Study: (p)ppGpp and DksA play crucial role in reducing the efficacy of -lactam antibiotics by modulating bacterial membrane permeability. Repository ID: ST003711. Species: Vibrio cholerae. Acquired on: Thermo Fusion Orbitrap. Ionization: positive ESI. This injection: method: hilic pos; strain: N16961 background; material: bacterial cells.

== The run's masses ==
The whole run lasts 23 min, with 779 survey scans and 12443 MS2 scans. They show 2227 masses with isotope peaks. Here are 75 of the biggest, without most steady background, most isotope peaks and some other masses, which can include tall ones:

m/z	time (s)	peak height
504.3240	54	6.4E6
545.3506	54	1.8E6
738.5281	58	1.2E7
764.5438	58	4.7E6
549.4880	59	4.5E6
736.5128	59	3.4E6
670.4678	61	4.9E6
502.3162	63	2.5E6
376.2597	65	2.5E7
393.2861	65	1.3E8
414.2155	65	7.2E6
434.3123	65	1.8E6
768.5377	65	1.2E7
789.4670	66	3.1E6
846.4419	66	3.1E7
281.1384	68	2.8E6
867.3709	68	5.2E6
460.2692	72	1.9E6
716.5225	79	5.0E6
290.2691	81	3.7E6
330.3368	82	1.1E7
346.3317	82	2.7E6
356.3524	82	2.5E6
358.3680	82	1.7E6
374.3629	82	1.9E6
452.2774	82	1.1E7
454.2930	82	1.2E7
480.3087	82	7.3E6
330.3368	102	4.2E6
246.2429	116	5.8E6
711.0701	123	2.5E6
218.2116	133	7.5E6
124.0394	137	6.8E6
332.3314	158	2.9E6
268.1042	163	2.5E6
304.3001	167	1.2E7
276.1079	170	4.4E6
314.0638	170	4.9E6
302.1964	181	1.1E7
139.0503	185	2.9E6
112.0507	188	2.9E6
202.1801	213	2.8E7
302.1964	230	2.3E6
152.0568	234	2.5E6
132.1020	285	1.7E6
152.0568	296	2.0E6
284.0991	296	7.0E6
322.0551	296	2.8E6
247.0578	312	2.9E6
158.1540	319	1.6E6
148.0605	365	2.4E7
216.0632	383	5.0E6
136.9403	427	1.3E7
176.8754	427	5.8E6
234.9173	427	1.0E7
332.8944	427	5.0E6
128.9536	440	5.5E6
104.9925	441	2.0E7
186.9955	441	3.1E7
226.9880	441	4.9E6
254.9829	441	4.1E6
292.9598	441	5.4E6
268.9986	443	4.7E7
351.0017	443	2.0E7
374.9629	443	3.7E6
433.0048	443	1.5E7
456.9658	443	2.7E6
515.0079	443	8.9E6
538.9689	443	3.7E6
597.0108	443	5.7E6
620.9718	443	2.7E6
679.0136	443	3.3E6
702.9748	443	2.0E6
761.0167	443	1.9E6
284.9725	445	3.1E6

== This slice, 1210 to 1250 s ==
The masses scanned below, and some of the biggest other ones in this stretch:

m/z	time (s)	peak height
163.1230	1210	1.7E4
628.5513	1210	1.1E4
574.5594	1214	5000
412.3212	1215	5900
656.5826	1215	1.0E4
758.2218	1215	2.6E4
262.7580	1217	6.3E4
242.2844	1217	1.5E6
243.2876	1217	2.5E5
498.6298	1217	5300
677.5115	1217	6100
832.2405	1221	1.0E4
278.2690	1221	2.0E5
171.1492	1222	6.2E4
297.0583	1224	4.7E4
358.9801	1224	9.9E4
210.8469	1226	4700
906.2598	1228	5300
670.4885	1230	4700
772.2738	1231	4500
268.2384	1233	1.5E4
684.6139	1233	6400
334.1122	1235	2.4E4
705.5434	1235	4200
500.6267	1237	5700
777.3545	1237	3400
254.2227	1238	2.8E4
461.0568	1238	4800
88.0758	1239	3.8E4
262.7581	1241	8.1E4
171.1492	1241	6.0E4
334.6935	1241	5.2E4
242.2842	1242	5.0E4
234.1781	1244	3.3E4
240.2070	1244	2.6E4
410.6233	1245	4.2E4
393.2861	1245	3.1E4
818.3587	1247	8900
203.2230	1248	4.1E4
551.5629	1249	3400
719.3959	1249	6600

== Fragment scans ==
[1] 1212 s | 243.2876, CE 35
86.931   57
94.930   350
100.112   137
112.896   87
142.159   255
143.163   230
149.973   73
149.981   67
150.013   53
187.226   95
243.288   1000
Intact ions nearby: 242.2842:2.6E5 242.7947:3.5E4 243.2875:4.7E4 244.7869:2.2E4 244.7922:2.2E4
The ion is C16H36N+. What was isolated is the M+1 isotope of that ion.

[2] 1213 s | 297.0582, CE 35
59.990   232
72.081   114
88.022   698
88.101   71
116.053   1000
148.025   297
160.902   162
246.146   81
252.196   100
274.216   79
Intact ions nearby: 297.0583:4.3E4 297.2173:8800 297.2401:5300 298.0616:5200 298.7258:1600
Best ion formula, uncertain: C9H17N2O5S2+.
Peak assignments:
- 59.990 CH2NS+
- 72.081 C4H10N+
- 88.022 C3H6NS+
- 116.053 C5H10NS+

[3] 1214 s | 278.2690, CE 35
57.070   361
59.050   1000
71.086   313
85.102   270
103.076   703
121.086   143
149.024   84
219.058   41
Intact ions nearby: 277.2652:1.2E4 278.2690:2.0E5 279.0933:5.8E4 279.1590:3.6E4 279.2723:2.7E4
[M+NH4]+ of C15H32O3; a weak lead is 1-[2-(2-methoxyethoxy)ethoxy]decane, CCCCCCCCCCOCCOCCOC or something close to it. Likely class: Organooxygen compounds.
Peak assignments:
- 57.070 C4H9+
- 59.050 C3H7O+
- 71.086 C5H11+
- 85.102 C6H13+
- 103.076 C5H11O2+
- 121.086 C5H13O3+

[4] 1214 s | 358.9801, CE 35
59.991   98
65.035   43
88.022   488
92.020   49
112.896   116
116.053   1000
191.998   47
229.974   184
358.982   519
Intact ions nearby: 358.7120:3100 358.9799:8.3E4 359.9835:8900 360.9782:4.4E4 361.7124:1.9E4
Reads as aluminium adduct ion (AlC15H8O7S+).

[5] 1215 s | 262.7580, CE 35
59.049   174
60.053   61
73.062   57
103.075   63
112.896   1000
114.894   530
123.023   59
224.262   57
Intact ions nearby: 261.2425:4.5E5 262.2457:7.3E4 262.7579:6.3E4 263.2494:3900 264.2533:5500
Reads as inorganic or metal-containing ion. A better scan would help confirm this. The spectrum may be mixed.

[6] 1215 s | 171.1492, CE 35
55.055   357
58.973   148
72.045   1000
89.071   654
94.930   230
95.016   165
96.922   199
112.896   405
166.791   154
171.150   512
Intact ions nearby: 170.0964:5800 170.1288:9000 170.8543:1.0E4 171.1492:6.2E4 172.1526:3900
Tentatively 3-Cyclohexyl-1,1-dimethylurea, CN(C)C(=O)NC1CCCCC1 (C9H18N2O, [M+H]+).
Candidates for C9H18N2O [M+H]+, with the chance of each:
- 3-Cyclohexyl-1,1-dimethylurea, CN(C)C(=O)NC1CCCCC1 (0.59)
- N,N,4,4,6-pentamethyl-5,6-dihydro-1,3-oxazin-2-amine, CC1CC(C)(C)N=C(N(C)C)O1 (0.05)
- none of these (0.36)
Peak assignments:
- 55.055 C4H7+
- 72.045 C3H6NO+ loss of C6H13N
- 89.071 C3H9N2O+ loss of C6H10
- 171.150 precursor

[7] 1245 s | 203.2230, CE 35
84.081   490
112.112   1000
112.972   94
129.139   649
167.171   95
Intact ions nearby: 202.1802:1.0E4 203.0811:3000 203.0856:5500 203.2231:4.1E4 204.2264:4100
The ion is C10H27N4+. Likely class: Organonitrogen compounds.
Peak assignments:
- 84.081 C5H10N+
- 129.139 C7H17N2+ loss of C3H10N2

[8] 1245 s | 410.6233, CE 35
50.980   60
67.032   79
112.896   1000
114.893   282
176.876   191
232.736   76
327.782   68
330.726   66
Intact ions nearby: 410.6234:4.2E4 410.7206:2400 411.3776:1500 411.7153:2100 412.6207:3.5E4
Reads as inorganic or metal-containing ion. A better scan would help confirm this.

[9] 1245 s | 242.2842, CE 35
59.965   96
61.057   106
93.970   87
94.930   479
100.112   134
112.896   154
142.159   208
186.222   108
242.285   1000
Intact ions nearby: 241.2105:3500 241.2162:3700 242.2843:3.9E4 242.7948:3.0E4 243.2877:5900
The ion is C16H36N+.

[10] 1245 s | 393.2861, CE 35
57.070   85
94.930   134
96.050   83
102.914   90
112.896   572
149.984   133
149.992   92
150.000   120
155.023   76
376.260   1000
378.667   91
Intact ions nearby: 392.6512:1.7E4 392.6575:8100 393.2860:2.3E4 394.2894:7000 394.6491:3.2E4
Tentatively CC(C)(C)C(=O)Nc1cc(NC(=O)C(C)(C)C)cc(NC(=O)C(C)(C)C)c1 (C21H33N3O3, [M+NH4]+). Likely class: Benzene and substituted derivatives. A better scan would help confirm this. The spectrum may be mixed.
Candidates for C21H33N3O3 [M+NH4]+, with the chance of each:
- CC(C)(C)C(=O)Nc1cc(NC(=O)C(C)(C)C)cc(NC(=O)C(C)(C)C)c1 (0.56)
- none of these (0.44)
Peak assignments:
- 57.070 C4H9+
- 376.260 C21H34N3O3+ loss of NH3

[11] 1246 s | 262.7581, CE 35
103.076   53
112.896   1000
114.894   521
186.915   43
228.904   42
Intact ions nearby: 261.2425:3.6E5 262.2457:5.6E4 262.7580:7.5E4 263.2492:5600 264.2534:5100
Reads as inorganic or metal-containing ion. A better scan would help confirm this.

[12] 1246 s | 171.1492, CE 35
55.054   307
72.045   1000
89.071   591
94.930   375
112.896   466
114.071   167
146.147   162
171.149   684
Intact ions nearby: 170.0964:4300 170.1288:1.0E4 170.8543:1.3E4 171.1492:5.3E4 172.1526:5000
Tentatively 3-Cyclohexyl-1,1-dimethylurea, CN(C)C(=O)NC1CCCCC1 (C9H18N2O, [M+H]+).
Candidates for C9H18N2O [M+H]+, with the chance of each:
- 3-Cyclohexyl-1,1-dimethylurea, CN(C)C(=O)NC1CCCCC1 (0.60)
- N,N,4,4,6-pentamethyl-5,6-dihydro-1,3-oxazin-2-amine, CC1CC(C)(C)N=C(N(C)C)O1 (0.05)
- none of these (0.35)
Peak assignments:
- 55.054 C4H7+
- 72.045 C3H6NO+ loss of C6H13N
- 89.071 C3H9N2O+ loss of C6H10
- 171.149 precursor

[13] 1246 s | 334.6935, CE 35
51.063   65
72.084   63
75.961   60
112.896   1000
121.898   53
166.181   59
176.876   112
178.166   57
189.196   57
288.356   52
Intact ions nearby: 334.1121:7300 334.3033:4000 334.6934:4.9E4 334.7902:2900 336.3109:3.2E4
Reads as inorganic or metal-containing ion. A better scan would help confirm this.

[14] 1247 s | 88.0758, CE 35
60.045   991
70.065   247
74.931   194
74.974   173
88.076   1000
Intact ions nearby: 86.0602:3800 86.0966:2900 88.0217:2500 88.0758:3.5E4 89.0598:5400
C4H10NO+; most likely C4H9NO as [M+H]+. No structure assigned.
Peak assignments:
- 60.045 C2H6NO+ loss of C2H4
- 70.065 C4H8N+ loss of H2O
- 88.076 precursor

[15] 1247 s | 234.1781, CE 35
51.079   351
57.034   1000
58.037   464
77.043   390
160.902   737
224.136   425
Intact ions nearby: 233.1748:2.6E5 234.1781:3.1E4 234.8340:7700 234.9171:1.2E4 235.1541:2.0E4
The ion is C12H25O4+. What was isolated is the M+1 isotope of that ion.

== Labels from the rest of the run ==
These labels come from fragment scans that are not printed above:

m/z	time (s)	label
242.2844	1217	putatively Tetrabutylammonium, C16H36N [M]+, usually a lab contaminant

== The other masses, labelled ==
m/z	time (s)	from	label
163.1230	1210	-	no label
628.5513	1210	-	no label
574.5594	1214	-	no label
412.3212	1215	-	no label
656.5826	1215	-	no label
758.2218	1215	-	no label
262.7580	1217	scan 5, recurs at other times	probably an inorganic or metal-containing ion (perhaps background, or a peak's tail)
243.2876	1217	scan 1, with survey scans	probably an isotope peak of 242.2844
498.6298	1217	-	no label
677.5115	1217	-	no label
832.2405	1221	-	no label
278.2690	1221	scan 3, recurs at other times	tentatively 1-[2-(2-methoxyethoxy)ethoxy]decane or an isomer, C15H32O3 [M+NH4]+, usually a lab contaminant (perhaps background, or a peak's tail)
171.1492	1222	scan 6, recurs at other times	tentatively 3-Cyclohexyl-1,1-dimethylurea, C9H18N2O [M+H]+ (perhaps background, or a peak's tail)
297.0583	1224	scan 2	tentatively C9H17N2O5S2+
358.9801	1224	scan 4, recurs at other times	probably an aluminium adduct ion (perhaps background, or a peak's tail)
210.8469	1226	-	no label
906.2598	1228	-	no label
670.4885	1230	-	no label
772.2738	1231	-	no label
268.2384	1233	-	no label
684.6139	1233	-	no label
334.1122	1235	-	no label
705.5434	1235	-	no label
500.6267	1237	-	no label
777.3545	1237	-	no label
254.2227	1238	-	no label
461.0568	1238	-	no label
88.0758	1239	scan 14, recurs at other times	probably C4H9NO [M+H]+ (perhaps background, or a peak's tail)
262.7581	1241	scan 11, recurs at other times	probably an inorganic or metal-containing ion (perhaps background, or a peak's tail)
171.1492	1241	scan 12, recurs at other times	tentatively 3-Cyclohexyl-1,1-dimethylurea, C9H18N2O [M+H]+ (perhaps background, or a peak's tail)
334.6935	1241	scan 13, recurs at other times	probably an inorganic or metal-containing ion (perhaps background, or a peak's tail)
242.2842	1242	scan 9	probably C16H36N+
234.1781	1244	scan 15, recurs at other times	perhaps an isotope peak of C12H25O4+ (perhaps background, or a peak's tail)
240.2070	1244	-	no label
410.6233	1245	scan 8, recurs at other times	probably an inorganic or metal-containing ion (perhaps background, or a peak's tail)
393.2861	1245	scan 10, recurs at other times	tentatively CC(C)(C)C(=O)Nc1cc(NC(=O)C(C)(C)C)cc(NC(=O)C(C)(C)C)c1, C21H33N3O3 [M+NH4]+ (the spectrum may be mixed), usually a lab contaminant (perhaps background, or a peak's tail)
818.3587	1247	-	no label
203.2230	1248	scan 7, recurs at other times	C10H27N4+ (perhaps background, or a peak's tail)
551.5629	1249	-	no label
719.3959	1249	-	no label